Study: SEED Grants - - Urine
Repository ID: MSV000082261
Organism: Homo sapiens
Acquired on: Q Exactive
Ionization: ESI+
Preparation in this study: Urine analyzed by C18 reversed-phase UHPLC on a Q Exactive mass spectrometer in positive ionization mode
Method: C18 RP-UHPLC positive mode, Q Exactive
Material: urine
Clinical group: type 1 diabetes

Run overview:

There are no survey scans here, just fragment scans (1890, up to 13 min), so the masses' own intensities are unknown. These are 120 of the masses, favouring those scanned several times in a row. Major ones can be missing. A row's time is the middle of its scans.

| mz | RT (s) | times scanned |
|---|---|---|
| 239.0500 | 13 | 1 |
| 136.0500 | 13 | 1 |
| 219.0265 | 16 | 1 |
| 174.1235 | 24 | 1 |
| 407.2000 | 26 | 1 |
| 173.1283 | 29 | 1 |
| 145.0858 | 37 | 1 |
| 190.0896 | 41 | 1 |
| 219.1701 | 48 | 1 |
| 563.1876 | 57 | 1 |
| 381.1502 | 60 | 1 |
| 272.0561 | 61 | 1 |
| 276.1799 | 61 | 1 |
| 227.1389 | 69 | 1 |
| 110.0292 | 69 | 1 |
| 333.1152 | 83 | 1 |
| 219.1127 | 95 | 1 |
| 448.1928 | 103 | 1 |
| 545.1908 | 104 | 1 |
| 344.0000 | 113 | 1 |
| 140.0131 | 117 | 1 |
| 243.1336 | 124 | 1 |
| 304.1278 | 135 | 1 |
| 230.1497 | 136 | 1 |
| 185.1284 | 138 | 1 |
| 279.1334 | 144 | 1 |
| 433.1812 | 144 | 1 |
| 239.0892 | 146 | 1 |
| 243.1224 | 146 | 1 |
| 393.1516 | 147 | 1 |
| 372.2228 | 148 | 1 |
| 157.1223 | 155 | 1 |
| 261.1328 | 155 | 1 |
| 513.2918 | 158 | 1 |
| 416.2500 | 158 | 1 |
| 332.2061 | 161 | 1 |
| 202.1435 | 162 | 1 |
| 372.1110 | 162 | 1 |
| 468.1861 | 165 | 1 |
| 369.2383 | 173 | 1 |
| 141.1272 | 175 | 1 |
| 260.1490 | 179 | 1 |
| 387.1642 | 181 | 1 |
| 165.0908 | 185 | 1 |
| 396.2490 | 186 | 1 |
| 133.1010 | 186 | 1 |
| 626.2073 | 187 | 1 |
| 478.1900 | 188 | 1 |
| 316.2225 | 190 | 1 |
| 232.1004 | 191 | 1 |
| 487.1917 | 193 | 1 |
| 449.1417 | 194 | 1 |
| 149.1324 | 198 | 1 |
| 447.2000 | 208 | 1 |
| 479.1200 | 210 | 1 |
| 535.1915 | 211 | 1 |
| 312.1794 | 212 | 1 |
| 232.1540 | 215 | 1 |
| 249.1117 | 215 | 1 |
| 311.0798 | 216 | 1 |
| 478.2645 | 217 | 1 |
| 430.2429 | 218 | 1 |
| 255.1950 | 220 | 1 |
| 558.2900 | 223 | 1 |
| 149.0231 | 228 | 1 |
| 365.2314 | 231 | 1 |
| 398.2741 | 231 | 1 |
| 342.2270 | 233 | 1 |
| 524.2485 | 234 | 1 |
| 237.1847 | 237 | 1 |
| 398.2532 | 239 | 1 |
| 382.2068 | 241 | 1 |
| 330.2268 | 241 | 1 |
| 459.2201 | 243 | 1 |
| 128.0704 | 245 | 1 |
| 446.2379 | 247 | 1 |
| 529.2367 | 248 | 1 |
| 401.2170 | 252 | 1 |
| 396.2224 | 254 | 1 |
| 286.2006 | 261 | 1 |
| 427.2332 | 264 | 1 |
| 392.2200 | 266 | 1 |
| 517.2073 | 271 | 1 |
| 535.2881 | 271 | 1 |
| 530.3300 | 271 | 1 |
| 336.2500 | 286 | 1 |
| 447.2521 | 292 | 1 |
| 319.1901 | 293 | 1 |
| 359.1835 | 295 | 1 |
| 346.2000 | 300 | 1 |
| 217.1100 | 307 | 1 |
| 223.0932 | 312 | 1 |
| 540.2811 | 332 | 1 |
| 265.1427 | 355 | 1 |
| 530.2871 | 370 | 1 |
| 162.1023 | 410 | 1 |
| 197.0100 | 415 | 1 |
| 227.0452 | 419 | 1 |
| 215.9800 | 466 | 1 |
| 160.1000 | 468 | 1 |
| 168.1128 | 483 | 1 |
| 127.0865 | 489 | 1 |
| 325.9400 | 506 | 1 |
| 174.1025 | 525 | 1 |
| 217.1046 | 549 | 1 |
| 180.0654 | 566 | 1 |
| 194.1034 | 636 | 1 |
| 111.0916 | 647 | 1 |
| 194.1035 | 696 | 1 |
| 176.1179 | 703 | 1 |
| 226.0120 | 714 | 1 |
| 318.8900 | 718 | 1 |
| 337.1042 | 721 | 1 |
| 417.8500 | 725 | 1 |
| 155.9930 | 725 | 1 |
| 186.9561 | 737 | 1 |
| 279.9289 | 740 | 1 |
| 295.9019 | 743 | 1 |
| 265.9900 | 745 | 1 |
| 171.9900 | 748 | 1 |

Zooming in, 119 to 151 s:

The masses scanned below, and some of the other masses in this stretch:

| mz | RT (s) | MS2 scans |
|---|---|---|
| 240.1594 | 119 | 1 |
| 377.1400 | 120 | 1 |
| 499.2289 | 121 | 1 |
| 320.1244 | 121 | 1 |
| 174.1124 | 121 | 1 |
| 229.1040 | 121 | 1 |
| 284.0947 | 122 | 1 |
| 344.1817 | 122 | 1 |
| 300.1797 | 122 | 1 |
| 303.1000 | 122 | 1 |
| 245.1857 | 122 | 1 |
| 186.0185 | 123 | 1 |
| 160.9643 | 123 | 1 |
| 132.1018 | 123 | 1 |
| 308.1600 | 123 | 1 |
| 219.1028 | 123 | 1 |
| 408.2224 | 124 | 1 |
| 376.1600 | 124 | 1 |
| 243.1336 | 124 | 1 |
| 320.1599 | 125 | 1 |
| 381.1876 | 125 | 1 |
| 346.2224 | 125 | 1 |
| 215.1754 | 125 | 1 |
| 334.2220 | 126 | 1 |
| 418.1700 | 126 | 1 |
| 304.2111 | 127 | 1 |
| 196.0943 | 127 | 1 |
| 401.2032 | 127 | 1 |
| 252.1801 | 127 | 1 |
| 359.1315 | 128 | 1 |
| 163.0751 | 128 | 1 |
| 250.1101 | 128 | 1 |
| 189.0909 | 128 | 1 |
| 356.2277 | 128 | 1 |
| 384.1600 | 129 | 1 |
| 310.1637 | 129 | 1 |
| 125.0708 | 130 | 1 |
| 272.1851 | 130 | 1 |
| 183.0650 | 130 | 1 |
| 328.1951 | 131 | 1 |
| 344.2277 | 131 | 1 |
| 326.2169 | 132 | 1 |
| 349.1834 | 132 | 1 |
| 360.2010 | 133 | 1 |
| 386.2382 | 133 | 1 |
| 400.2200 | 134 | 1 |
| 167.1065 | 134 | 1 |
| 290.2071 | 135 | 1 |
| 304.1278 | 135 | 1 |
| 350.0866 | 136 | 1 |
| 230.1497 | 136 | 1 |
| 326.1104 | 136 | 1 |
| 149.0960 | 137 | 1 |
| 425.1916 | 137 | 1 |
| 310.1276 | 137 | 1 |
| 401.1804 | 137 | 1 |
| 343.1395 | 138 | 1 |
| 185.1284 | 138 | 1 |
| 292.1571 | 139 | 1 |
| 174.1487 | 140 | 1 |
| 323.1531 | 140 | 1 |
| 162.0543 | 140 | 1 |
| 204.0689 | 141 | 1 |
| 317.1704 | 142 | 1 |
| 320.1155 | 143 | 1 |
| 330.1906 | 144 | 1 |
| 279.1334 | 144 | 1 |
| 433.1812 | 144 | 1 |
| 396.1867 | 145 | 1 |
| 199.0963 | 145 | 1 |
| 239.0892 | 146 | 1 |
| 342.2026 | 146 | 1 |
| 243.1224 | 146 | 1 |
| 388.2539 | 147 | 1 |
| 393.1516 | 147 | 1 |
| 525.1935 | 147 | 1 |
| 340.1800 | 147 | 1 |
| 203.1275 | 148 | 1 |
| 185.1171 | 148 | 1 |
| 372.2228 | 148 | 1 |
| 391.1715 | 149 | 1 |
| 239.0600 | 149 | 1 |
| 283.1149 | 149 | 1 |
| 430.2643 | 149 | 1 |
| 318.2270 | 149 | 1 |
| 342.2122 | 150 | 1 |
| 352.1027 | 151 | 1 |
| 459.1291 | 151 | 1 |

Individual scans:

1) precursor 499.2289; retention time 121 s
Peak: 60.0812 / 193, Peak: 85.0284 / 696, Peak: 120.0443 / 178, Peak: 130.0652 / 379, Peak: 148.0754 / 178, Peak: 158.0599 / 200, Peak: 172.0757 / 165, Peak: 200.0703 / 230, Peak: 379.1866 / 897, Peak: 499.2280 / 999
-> Ion C23H35N2O10+, likely [M+H]+ of C23H34N2O10; structure open.
Possible structures for C23H34N2O10 [M+H]+ (probability):
  C[N+](C)(C)CC(CC(=O)[O-])OC(=O)CCC(=O)c1ccccc1NC1OC(CO)C(O)C(O)C1O (in silico) 0.15
  something else 0.85
Peaks:
  60.0812 C3H10N+
  85.0284 C4H5O2+
  120.0443 C7H6NO+
  130.0652 C9H8N+
  148.0754 C9H10NO+
  158.0599 C10H8NO+
  172.0757 C11H10NO+
  200.0703 C12H10NO2+
  379.1866 C19H27N2O6+
  499.2280 C23H35N2O10+ (precursor)

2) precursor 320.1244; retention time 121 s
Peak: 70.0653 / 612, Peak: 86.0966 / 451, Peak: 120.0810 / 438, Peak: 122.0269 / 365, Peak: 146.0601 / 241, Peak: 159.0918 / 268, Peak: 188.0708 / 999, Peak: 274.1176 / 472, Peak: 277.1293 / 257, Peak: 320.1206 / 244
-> Ion C15H18N3O5+, likely [M+H]+ of C15H17N3O5; structure open. Class: Carboxylic acids and derivatives.
Possible structures for C15H17N3O5 [M+H]+ (probability):
  aspartyltryptophan, NC(CC(=O)O)C(=O)NC(Cc1c[nH]c2ccccc12)C(=O)O 0.44
  something else 0.56
Peaks:
  70.0653 C4H8N+
  86.0966 C5H12N+
  120.0810 C8H10N+
  146.0601 C9H8NO+
  159.0918 C10H11N2+
  188.0708 C11H10NO2+
  274.1176 C14H16N3O3+ loss of CH2O2
  320.1206 C15H18N3O5+ (precursor)

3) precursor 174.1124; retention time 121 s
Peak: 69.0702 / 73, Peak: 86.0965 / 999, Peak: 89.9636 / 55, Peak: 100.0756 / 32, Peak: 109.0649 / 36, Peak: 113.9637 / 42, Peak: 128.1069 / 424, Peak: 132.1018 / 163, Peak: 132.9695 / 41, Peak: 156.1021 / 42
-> Tentatively N-acetyl-l-leucine, CC(=O)NC(CC(C)C)C(=O)O or a related isomer (C8H15NO3, [M+H]+). Class: Carboxylic acids and derivatives.
Peaks:
  69.0702 C5H9+
  86.0965 C5H12N+ loss of C3H4O3
  128.1069 C7H14NO+ loss of CH2O2
  132.1018 C6H14NO2+ loss of C2H2O
  156.1021 C8H14NO2+ loss of H2O

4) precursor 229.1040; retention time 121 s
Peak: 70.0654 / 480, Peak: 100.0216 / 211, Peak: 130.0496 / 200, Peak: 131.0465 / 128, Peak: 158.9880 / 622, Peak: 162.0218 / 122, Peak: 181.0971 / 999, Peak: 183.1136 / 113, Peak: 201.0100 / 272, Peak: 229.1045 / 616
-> No confident match or formula.

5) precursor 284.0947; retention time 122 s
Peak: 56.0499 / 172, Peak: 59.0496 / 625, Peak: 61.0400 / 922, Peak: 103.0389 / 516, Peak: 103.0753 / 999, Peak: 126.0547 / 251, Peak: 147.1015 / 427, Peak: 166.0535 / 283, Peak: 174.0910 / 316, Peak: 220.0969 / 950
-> Ion C13H18NO4S+, likely [M+H]+ of C13H17NO4S; structure open. Class: Carboxylic acids and derivatives.
Possible structures for C13H17NO4S [M+H]+ (probability):
  4-methylsulfinyl-2-[(2-phenylacetyl)amino]butanoic acid, CS(=O)CCC(NC(=O)Cc1ccccc1)C(=O)O (in silico) 0.13
  something else 0.87
Peaks:
  56.0499 C3H6N+
  59.0496 C3H7O+
  103.0389 C4H7O3+
  103.0753 C5H11O2+
  126.0547 C6H8NO2+
  147.1015 C7H15O3+
  166.0535 C5H12NO3S+
  174.0910 C11H12NO+
  220.0969 C12H14NO3+ loss of CH4OS

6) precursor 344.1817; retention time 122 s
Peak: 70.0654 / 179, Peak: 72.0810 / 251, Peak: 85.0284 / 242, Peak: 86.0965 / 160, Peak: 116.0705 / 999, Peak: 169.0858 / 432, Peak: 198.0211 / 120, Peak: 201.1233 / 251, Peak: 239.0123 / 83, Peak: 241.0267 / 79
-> Ion C15H26N3O6+, likely [M+H]+ of C15H25N3O6; structure open. Class: Carboxylic acids and derivatives.
Peaks:
  70.0654 C4H8N+
  72.0810 C4H10N+
  85.0284 C4H5O2+
  86.0965 C5H12N+
  116.0705 C5H10NO2+
  169.0858 C9H13O3+
  201.1233 C9H17N2O3+

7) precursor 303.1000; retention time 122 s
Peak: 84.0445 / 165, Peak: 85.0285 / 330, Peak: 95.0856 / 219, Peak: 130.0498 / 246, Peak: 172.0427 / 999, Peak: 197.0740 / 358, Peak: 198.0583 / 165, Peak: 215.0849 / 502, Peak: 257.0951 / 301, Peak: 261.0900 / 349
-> Ion C12H19N2O5S+, likely [M+H]+ of C12H18N2O5S; structure open. Class: Carboxylic acids and derivatives.
Peaks:
  84.0445 C4H6NO+
  85.0285 C4H5O2+
  95.0856 C7H11+
  130.0498 C5H8NO3+
  172.0427 C7H10NO2S+
  197.0740 C9H13N2OS+
  198.0583 C9H12NO2S+
  215.0849 C9H15N2O2S+ loss of C3H4O3
  257.0951 C11H17N2O3S+ loss of CH2O2
  261.0900 C10H17N2O4S+ loss of C2H2O

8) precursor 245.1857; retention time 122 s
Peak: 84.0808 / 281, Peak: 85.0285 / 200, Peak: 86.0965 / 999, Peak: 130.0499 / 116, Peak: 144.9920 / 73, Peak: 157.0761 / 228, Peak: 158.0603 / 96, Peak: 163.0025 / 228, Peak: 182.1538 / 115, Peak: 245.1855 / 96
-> Ion C12H25N2O3+, likely [M+H]+ of C12H24N2O3; structure open. Class: Carboxylic acids and derivatives.
Possible structures for C12H24N2O3 [M+H]+ (probability):
  Leucylleucine, CC(C)CC(N)C(=O)NC(CC(C)C)C(=O)O 0.16
  H-Leu-Ile-OH, CCC(C)C(NC(=O)C(N)CC(C)C)C(=O)O 0.08
  H-Ile-Leu-OH, CCC(C)C(N)C(=O)NC(CC(C)C)C(=O)O 0.05
  something else 0.71
Peaks:
  84.0808 C5H10N+
  85.0285 C4H5O2+
  86.0965 C5H12N+
  130.0499 C5H8NO3+
  182.1538 C11H20NO+ loss of CH5NO2
  245.1855 C12H25N2O3+ (precursor)

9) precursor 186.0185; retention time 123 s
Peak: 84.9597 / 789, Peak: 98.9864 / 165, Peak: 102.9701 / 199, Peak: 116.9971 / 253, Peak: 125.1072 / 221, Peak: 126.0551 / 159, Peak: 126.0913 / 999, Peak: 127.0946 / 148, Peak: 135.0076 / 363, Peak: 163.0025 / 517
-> Not annotated.

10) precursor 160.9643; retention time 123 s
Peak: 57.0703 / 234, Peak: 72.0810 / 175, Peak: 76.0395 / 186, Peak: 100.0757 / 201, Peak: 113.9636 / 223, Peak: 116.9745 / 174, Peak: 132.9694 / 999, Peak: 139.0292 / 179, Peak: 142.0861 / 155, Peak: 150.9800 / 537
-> Losses from the precursor: CO to 132.9694, CO2 to 116.9745.

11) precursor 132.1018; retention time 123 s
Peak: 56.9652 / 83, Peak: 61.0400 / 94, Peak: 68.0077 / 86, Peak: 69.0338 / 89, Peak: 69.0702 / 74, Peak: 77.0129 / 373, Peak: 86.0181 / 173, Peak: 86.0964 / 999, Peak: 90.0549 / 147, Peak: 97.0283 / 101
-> The ion is C6H14NO2+. Class: Carboxylic acids and derivatives.
Possible structures for C6H13NO2 [M+H]+ (probability):
  Norleucine, CCCCC(N)C(=O)O 0.07
  Isoleucine, CCC(C)C(N)C(=O)O 0.04
  Leucine, CC(C)CC(N)C(=O)O 0.03
  something else 0.86
Peaks:
  69.0338 C4H5O+
  69.0702 C5H9+ loss of CH5NO2
  86.0964 C5H12N+ loss of CH2O2
  90.0549 C3H8NO2+ loss of C3H6

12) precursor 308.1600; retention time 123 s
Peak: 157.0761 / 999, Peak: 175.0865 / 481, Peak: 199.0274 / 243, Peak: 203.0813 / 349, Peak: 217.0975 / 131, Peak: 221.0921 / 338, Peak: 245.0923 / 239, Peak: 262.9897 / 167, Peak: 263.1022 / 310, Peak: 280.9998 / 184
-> Tentative formulas, best first: C15H22N3O4+ 0.33. Losses from the precursor: C2H7N to 263.1022, C3H9NO2 to 217.0975. Low-mass fragments fit 157.0761 C10H9N2+.

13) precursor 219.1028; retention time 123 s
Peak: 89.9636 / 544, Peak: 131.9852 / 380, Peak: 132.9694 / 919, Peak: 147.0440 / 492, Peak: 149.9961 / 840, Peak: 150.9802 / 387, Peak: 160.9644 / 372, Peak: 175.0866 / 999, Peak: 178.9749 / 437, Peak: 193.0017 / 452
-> No annotation.

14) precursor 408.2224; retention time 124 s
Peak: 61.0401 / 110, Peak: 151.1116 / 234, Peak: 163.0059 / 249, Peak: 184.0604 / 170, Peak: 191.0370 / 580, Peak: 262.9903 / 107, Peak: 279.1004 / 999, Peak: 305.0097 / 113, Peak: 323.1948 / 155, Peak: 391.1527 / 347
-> Low-mass fragments fit 151.1116 C10H15O+.

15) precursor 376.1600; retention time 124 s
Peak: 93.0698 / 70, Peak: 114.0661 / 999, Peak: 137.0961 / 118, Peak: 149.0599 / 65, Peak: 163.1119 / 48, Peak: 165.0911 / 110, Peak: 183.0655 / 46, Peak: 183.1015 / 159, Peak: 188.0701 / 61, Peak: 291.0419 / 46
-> Tentative composition C16H26NO9+. A better scan would help confirm this.

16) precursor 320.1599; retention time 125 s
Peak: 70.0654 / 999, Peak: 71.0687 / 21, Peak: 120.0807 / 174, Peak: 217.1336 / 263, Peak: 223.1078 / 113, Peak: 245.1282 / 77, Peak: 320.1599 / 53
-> Likely Pro-Phe-Gly, O=C(O)CNC(=O)C(Cc1ccccc1)NC(=O)C1CCCN1 or a close isomer (C16H21N3O4, [M+H]+). Class: Polypeptides.
Peaks:
  70.0654 C4H8N+
  120.0807 C8H10N+
  217.1336 C13H17N2O+
  223.1078 C11H15N2O3+ loss of C5H7NO
  245.1282 C14H17N2O2+ loss of C2H5NO2
  320.1599 C16H22N3O4+ (precursor)

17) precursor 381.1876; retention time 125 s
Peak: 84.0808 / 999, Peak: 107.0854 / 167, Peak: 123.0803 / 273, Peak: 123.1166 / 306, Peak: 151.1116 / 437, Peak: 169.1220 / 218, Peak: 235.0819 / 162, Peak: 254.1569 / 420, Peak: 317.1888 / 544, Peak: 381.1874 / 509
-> Tentative formulas, best first: C16H33N2O4S2+ 0.34. Low-mass fragments fit 151.1116 C10H15O+, 123.1166 C9H15+, 123.0803 C8H11O+, 107.0854 C8H11+, 84.0808 C5H10N+. Commonly read as 84.0808 (lysine or pipecolate immonium), though other structures fit.

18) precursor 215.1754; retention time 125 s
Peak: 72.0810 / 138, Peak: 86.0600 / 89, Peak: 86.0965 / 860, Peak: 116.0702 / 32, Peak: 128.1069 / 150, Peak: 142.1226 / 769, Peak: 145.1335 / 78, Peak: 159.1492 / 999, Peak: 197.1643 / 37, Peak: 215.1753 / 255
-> Likely N-[5-(propanoylamino)pentyl]propanamide, CCC(=O)NCCCCCNC(=O)CC (C11H22N2O2, [M+H]+). Class: Carboxylic acids and derivatives.
Possible structures for C11H22N2O2 [M+H]+ (probability):
  N-[5-(propanoylamino)pentyl]propanamide, CCC(=O)NCCCCCNC(=O)CC 0.74
  something else 0.26
Peaks:
  72.0810 C4H10N+
  86.0600 C4H8NO+ from *CNC(=O)CC
  86.0965 C5H12N+
  128.1069 C7H14NO+ from *CCCCNC(=O)CC
  142.1226 C8H16NO+ from *CCCCCNC(=O)CC
  145.1335 C7H17N2O+ loss of C4H6O
  159.1492 C8H19N2O+ from *NCCCCCNC(=O)CC
  215.1753 C11H23N2O2+ (precursor)

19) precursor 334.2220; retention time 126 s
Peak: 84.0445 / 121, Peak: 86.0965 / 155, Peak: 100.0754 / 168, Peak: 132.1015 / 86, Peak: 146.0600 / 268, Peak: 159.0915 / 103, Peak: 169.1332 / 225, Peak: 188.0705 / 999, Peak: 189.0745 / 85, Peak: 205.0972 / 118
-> Tentative composition C16H32NO6+. Another ion of the same compound would help confirm this. Some main peaks are unassigned, so the spectrum may be mixed.

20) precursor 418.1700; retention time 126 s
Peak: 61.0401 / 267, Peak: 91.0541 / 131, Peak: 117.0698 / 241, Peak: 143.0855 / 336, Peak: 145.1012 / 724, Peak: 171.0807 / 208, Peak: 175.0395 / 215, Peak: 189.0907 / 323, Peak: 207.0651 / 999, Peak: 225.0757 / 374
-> Ion C18H28NO10+, likely [M+NH4]+ of C18H24O10; structure open.
Peaks:
  91.0541 C7H7+
  117.0698 C9H9+
  143.0855 C11H11+
  145.1012 C11H13+
  171.0807 C12H11O+
  175.0395 C10H7O3+
  189.0907 C12H13O2+
  207.0651 C11H11O4+
  225.0757 C11H13O5+

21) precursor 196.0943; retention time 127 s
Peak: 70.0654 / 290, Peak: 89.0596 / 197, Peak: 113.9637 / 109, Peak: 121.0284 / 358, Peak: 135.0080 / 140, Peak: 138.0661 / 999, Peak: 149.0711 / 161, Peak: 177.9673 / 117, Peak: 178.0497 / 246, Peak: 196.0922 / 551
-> The ion is C8H15NNaO3+. Another ion of the same compound would help confirm this.

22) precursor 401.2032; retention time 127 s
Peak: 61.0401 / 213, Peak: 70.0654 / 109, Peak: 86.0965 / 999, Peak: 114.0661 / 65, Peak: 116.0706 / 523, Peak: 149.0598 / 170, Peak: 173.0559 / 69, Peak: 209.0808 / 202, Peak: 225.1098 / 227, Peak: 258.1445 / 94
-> Ion C17H29N4O7+, likely [M+H]+ of C17H28N4O7; structure open.
Peaks:
  70.0654 C4H8N+
  86.0965 C5H12N+
  114.0661 C4H8N3O+
  116.0706 C5H10NO2+
  149.0598 C9H9O2+
  173.0559 C6H9N2O4+
  209.0808 C11H13O4+
  225.1098 C10H15N3O3+•
  258.1445 C11H20N3O4+

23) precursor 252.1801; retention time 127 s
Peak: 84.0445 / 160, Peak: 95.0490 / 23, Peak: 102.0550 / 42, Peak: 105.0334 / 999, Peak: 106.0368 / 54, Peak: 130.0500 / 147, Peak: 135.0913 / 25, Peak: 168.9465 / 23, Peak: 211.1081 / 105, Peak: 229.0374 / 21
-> Tentative composition C11H26NO5+.
Peaks:
  84.0445 C4H6NO+
  102.0550 C4H8NO2+
  105.0334 C7H5O+
  130.0500 C5H8NO3+

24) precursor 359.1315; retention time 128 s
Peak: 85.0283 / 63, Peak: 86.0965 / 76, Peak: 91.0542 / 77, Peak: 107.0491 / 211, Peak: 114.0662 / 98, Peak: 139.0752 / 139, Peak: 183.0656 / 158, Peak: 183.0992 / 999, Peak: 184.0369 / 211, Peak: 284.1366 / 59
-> Losses from the precursor: C6H8O6 to 183.0992. Low-mass fragments fit 114.0662 C4H8N3O+, 107.0491 C7H7O+, 91.0542 C7H7+, 86.0965 C5H12N+, 85.0283 C4H5O2+.

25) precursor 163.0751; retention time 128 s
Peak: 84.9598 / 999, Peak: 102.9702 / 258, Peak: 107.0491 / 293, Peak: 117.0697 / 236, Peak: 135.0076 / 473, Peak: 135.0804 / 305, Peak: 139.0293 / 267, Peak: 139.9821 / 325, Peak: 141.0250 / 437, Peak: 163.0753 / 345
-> The ion is C10H11O2+. Some main peaks are unassigned, so the spectrum may be mixed.

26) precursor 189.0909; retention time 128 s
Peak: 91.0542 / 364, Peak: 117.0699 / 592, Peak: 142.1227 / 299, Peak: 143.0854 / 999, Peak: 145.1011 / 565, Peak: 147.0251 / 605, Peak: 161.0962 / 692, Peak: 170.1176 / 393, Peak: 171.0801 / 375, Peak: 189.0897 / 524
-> Losses from the precursor: H2O to 171.0801, CO to 161.0962, CO2 to 145.1011, CH2O2 to 143.0854. Low-mass fragments fit 145.1011 C11H13+, 143.0854 C11H11+, 142.1227 C8H16NO+, 117.0699 C9H9+, 91.0542 C7H7+. Commonly read as 91.0542 (benzyl or tropylium), though other structures fit.

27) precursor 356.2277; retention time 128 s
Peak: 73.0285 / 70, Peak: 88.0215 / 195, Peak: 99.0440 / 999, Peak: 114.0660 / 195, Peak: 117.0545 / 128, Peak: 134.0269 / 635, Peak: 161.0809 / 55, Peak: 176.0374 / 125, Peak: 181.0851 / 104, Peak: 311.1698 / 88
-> Tentative composition C15H34NO8+.
Peaks:
  73.0285 C3H5O2+
  99.0440 C5H7O2+
  117.0545 C5H9O3+
  161.0809 C7H13O4+
  181.0851 C10H13O3+
  311.1698 C13H27O8+ loss of C2H7N

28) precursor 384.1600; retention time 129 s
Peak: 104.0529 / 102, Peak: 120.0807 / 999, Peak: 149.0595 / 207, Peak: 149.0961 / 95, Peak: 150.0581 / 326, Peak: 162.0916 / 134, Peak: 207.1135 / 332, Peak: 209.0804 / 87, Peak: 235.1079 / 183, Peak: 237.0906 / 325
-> Likely Phe-Ser-Met, CSCCC(NC(=O)C(CO)NC(=O)C(N)Cc1ccccc1)C(=O)O or a close isomer (C17H25N3O5S, [M+H]+). Class: Polypeptides.
Peaks:
  104.0529 C4H10NS+
  120.0807 C8H10N+
  149.0595 C9H9O2+
  149.0961 C10H13O+
  150.0581 C5H12NO2S+
  162.0916 C10H12NO+
  207.1135 C11H15N2O2+
  209.0804 C11H13O4+
  235.1079 C12H15N2O3+

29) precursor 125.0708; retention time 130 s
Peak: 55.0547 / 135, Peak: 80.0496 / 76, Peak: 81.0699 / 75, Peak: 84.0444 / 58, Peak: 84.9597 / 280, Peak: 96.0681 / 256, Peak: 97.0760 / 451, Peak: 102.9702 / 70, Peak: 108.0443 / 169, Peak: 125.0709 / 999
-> Ion C6H9N2O+, likely [M+H]+ of C6H8N2O; structure open.
Peaks:
  55.0547 C4H7+ loss of C2H2N2O
  80.0496 C5H6N+ loss of CH3NO
  84.0444 C4H6NO+ loss of C2H3N
  97.0760 C5H9N2+ loss of CO
  108.0443 C6H6NO+ loss of NH3
  125.0709 C6H9N2O+ (precursor)

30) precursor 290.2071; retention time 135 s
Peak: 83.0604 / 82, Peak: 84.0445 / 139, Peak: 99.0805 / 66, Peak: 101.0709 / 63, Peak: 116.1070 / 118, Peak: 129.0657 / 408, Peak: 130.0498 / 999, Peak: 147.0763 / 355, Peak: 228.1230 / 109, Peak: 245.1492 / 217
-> Tentative composition C13H28N3O4+.
Peaks:
  83.0604 C4H7N2+
  84.0445 C4H6NO+
  99.0805 C6H11O+
  101.0709 C4H9N2O+
  116.1070 C6H14NO+
  129.0657 C5H9N2O2+
  130.0498 C5H8NO3+
  147.0763 C5H11N2O3+
  245.1492 C11H21N2O4+ loss of C2H7N

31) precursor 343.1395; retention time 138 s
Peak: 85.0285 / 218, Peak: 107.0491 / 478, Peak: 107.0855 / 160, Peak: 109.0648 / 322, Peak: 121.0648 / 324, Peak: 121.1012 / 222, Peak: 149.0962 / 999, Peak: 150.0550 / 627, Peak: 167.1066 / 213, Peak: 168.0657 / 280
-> Tentative composition C16H23O8+. A better scan would help confirm this.
Peaks:
  85.0285 C4H5O2+
  107.0491 C7H7O+
  107.0855 C8H11+
  109.0648 C7H9O+
  121.0648 C8H9O+
  121.1012 C9H13+
  149.0962 C10H13O+
  167.1066 C10H15O2+

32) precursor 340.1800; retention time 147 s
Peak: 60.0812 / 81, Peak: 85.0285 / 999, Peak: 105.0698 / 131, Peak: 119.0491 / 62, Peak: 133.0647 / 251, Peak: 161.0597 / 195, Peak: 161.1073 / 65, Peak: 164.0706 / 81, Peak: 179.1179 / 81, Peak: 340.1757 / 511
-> Low-mass fragments fit 161.1073 C10H13N2+, 105.0698 C8H9+, 85.0285 C4H5O2+, 60.0812 C3H10N+. Commonly read as 85.0285 (the acylcarnitine marker), though other structures fit.

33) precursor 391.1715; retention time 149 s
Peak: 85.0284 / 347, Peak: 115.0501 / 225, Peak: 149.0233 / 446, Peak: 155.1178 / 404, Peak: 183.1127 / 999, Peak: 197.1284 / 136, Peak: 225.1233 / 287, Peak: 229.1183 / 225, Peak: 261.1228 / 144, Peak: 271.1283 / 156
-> Tentative formulas, best first: C16H27N2O9+ 0.31. Losses from the precursor: C6H10O5 to 229.1183. Low-mass fragments fit 155.1178 C8H15N2O+, 115.0501 C4H7N2O2+, 85.0284 C4H5O2+.

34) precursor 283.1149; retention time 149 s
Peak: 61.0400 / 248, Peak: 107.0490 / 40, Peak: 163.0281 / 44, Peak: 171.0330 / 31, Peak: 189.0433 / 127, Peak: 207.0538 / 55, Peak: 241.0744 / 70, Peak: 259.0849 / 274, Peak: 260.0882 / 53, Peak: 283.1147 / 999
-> Tentative composition C12H20NaO6+. Another ion of the same compound would help confirm this.

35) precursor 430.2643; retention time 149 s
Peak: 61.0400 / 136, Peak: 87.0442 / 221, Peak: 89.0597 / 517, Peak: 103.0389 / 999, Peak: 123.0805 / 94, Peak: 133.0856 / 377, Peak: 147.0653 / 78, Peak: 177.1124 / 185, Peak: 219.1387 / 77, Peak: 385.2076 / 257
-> Ion C18H40NO10+, likely [M+NH4]+ of C18H36O10; structure open.
Possible structures for C18H36O10 [M+NH4]+ (probability):
  CCOC(=O)COCCOCCOCCOCCOCCOCCOCCO 0.35
  COC(=O)CCOCCOCCOCCOCCOCCOCCOCCO 0.13
  something else 0.52
Peaks:
  87.0442 C4H7O2+
  89.0597 C4H9O2+
  103.0389 C4H7O3+
  123.0805 C8H11O+
  133.0856 C6H13O3+
  147.0653 C6H11O4+
  177.1124 C8H17O4+
  219.1387 C14H19O2+
  385.2076 C16H33O10+ loss of C2H7N

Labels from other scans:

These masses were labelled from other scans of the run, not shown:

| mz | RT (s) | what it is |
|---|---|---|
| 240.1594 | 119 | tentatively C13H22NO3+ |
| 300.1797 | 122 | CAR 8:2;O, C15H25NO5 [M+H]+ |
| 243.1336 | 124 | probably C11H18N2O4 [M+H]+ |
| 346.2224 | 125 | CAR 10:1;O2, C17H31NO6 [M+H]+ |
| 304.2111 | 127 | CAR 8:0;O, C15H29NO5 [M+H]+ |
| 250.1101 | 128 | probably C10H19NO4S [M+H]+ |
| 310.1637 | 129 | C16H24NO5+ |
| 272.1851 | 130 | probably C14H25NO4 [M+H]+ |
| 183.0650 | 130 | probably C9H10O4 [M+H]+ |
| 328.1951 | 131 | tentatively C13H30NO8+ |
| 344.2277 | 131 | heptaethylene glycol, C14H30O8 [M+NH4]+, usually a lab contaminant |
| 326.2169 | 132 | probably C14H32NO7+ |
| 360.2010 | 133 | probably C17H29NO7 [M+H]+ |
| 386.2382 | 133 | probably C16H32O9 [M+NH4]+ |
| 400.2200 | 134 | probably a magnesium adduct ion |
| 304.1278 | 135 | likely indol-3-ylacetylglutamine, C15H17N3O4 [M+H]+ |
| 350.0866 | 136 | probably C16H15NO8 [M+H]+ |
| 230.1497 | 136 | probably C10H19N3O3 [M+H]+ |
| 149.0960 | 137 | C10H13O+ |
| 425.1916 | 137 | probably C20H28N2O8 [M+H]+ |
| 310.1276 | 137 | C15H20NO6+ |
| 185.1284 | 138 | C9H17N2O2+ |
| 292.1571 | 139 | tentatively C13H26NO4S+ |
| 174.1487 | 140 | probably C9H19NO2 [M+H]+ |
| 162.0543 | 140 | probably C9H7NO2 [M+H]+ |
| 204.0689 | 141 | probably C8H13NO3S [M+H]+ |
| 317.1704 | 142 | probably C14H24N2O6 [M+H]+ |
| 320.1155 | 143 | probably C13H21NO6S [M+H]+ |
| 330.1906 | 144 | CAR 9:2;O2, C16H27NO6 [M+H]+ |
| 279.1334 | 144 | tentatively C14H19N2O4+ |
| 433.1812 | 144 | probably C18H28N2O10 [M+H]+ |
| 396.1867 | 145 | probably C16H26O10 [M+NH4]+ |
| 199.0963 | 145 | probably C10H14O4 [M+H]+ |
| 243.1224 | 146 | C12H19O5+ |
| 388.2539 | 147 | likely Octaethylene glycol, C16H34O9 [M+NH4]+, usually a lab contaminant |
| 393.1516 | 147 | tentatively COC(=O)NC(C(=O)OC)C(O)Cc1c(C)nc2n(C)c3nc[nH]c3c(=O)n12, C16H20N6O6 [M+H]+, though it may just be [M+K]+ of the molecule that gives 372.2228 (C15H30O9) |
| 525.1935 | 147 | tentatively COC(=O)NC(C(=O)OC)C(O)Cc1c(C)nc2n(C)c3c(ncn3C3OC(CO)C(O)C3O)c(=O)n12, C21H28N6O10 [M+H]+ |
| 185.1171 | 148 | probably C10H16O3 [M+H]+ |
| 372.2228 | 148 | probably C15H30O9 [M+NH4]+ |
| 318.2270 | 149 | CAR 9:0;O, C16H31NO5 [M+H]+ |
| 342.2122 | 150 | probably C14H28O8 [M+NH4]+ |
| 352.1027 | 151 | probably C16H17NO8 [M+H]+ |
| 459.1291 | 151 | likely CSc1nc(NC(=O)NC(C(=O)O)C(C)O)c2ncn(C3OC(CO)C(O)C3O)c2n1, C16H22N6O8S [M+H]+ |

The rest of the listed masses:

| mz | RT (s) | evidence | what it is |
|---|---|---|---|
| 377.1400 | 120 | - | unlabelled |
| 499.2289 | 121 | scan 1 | probably C23H34N2O10 [M+H]+ |
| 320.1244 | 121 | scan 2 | probably C15H17N3O5 [M+H]+ |
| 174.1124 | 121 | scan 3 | tentatively N-acetyl-l-leucine or an isomer, C8H15NO3 [M+H]+ |
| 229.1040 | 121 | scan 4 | unlabelled |
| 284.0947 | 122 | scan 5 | probably C13H17NO4S [M+H]+ |
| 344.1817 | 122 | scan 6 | probably C15H25N3O6 [M+H]+ |
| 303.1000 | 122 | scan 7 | probably C12H18N2O5S [M+H]+ |
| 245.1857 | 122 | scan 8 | probably C12H24N2O3 [M+H]+ |
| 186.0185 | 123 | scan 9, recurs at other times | unlabelled (perhaps background, or a peak's tail) |
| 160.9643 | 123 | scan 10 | unlabelled |
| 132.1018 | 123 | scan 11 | C6H14NO2+ |
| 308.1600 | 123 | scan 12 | unlabelled |
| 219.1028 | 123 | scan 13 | unlabelled |
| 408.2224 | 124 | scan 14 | unlabelled |
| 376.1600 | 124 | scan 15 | tentatively C16H26NO9+ |
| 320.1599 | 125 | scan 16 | likely Pro-Phe-Gly or an isomer, C16H21N3O4 [M+H]+ |
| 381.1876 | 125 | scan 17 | unlabelled |
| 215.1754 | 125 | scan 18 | likely N-[5-(propanoylamino)pentyl]propanamide, C11H22N2O2 [M+H]+, usually a lab contaminant |
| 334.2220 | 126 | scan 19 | tentatively C16H32NO6+ (the spectrum may be mixed) |
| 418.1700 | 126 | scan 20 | probably C18H24O10 [M+NH4]+ |
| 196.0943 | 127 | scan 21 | probably C8H15NNaO3+ |
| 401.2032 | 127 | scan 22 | probably C17H28N4O7 [M+H]+ |
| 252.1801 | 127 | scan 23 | tentatively C11H26NO5+ |
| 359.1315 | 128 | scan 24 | unlabelled |
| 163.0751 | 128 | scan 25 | probably C10H11O2+ (the spectrum may be mixed) |
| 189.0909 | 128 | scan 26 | unlabelled |
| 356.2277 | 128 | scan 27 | tentatively C15H34NO8+ |
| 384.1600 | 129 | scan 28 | likely Phe-Ser-Met or an isomer, C17H25N3O5S [M+H]+ |
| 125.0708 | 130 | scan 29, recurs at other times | probably C6H8N2O [M+H]+ (perhaps background, or a peak's tail) |
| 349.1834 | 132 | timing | probably [M+Na]+ of the molecule that gives 344.2277 (heptaethylene glycol), usually a lab contaminant |
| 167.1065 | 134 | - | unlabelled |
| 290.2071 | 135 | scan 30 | tentatively C13H28N3O4+ |
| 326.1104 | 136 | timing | probably [M+Na]+ of the molecule that gives 304.1278 (likely indol-3-ylacetylglutamine) |
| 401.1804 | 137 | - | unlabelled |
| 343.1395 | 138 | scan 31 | tentatively C16H23O8+ |
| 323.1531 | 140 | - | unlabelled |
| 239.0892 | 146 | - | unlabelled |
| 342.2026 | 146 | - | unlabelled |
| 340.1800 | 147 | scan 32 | unlabelled |
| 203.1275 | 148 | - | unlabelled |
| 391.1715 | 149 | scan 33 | unlabelled |
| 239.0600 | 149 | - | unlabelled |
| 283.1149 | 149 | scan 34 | tentatively C12H20NaO6+ |
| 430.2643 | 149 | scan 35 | probably C18H36O10 [M+NH4]+ |

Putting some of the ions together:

- At 131 s, 2 masses probably come from one molecule, heptaethylene glycol (C14H30O8), usually a lab contaminant: 344.2277 [M+NH4]+ and 349.1834 [M+Na]+.
- At 135 s, 2 masses probably come from one molecule, likely indol-3-ylacetylglutamine (C15H17N3O4): 304.1278 [M+H]+ and 326.1104 [M+Na]+.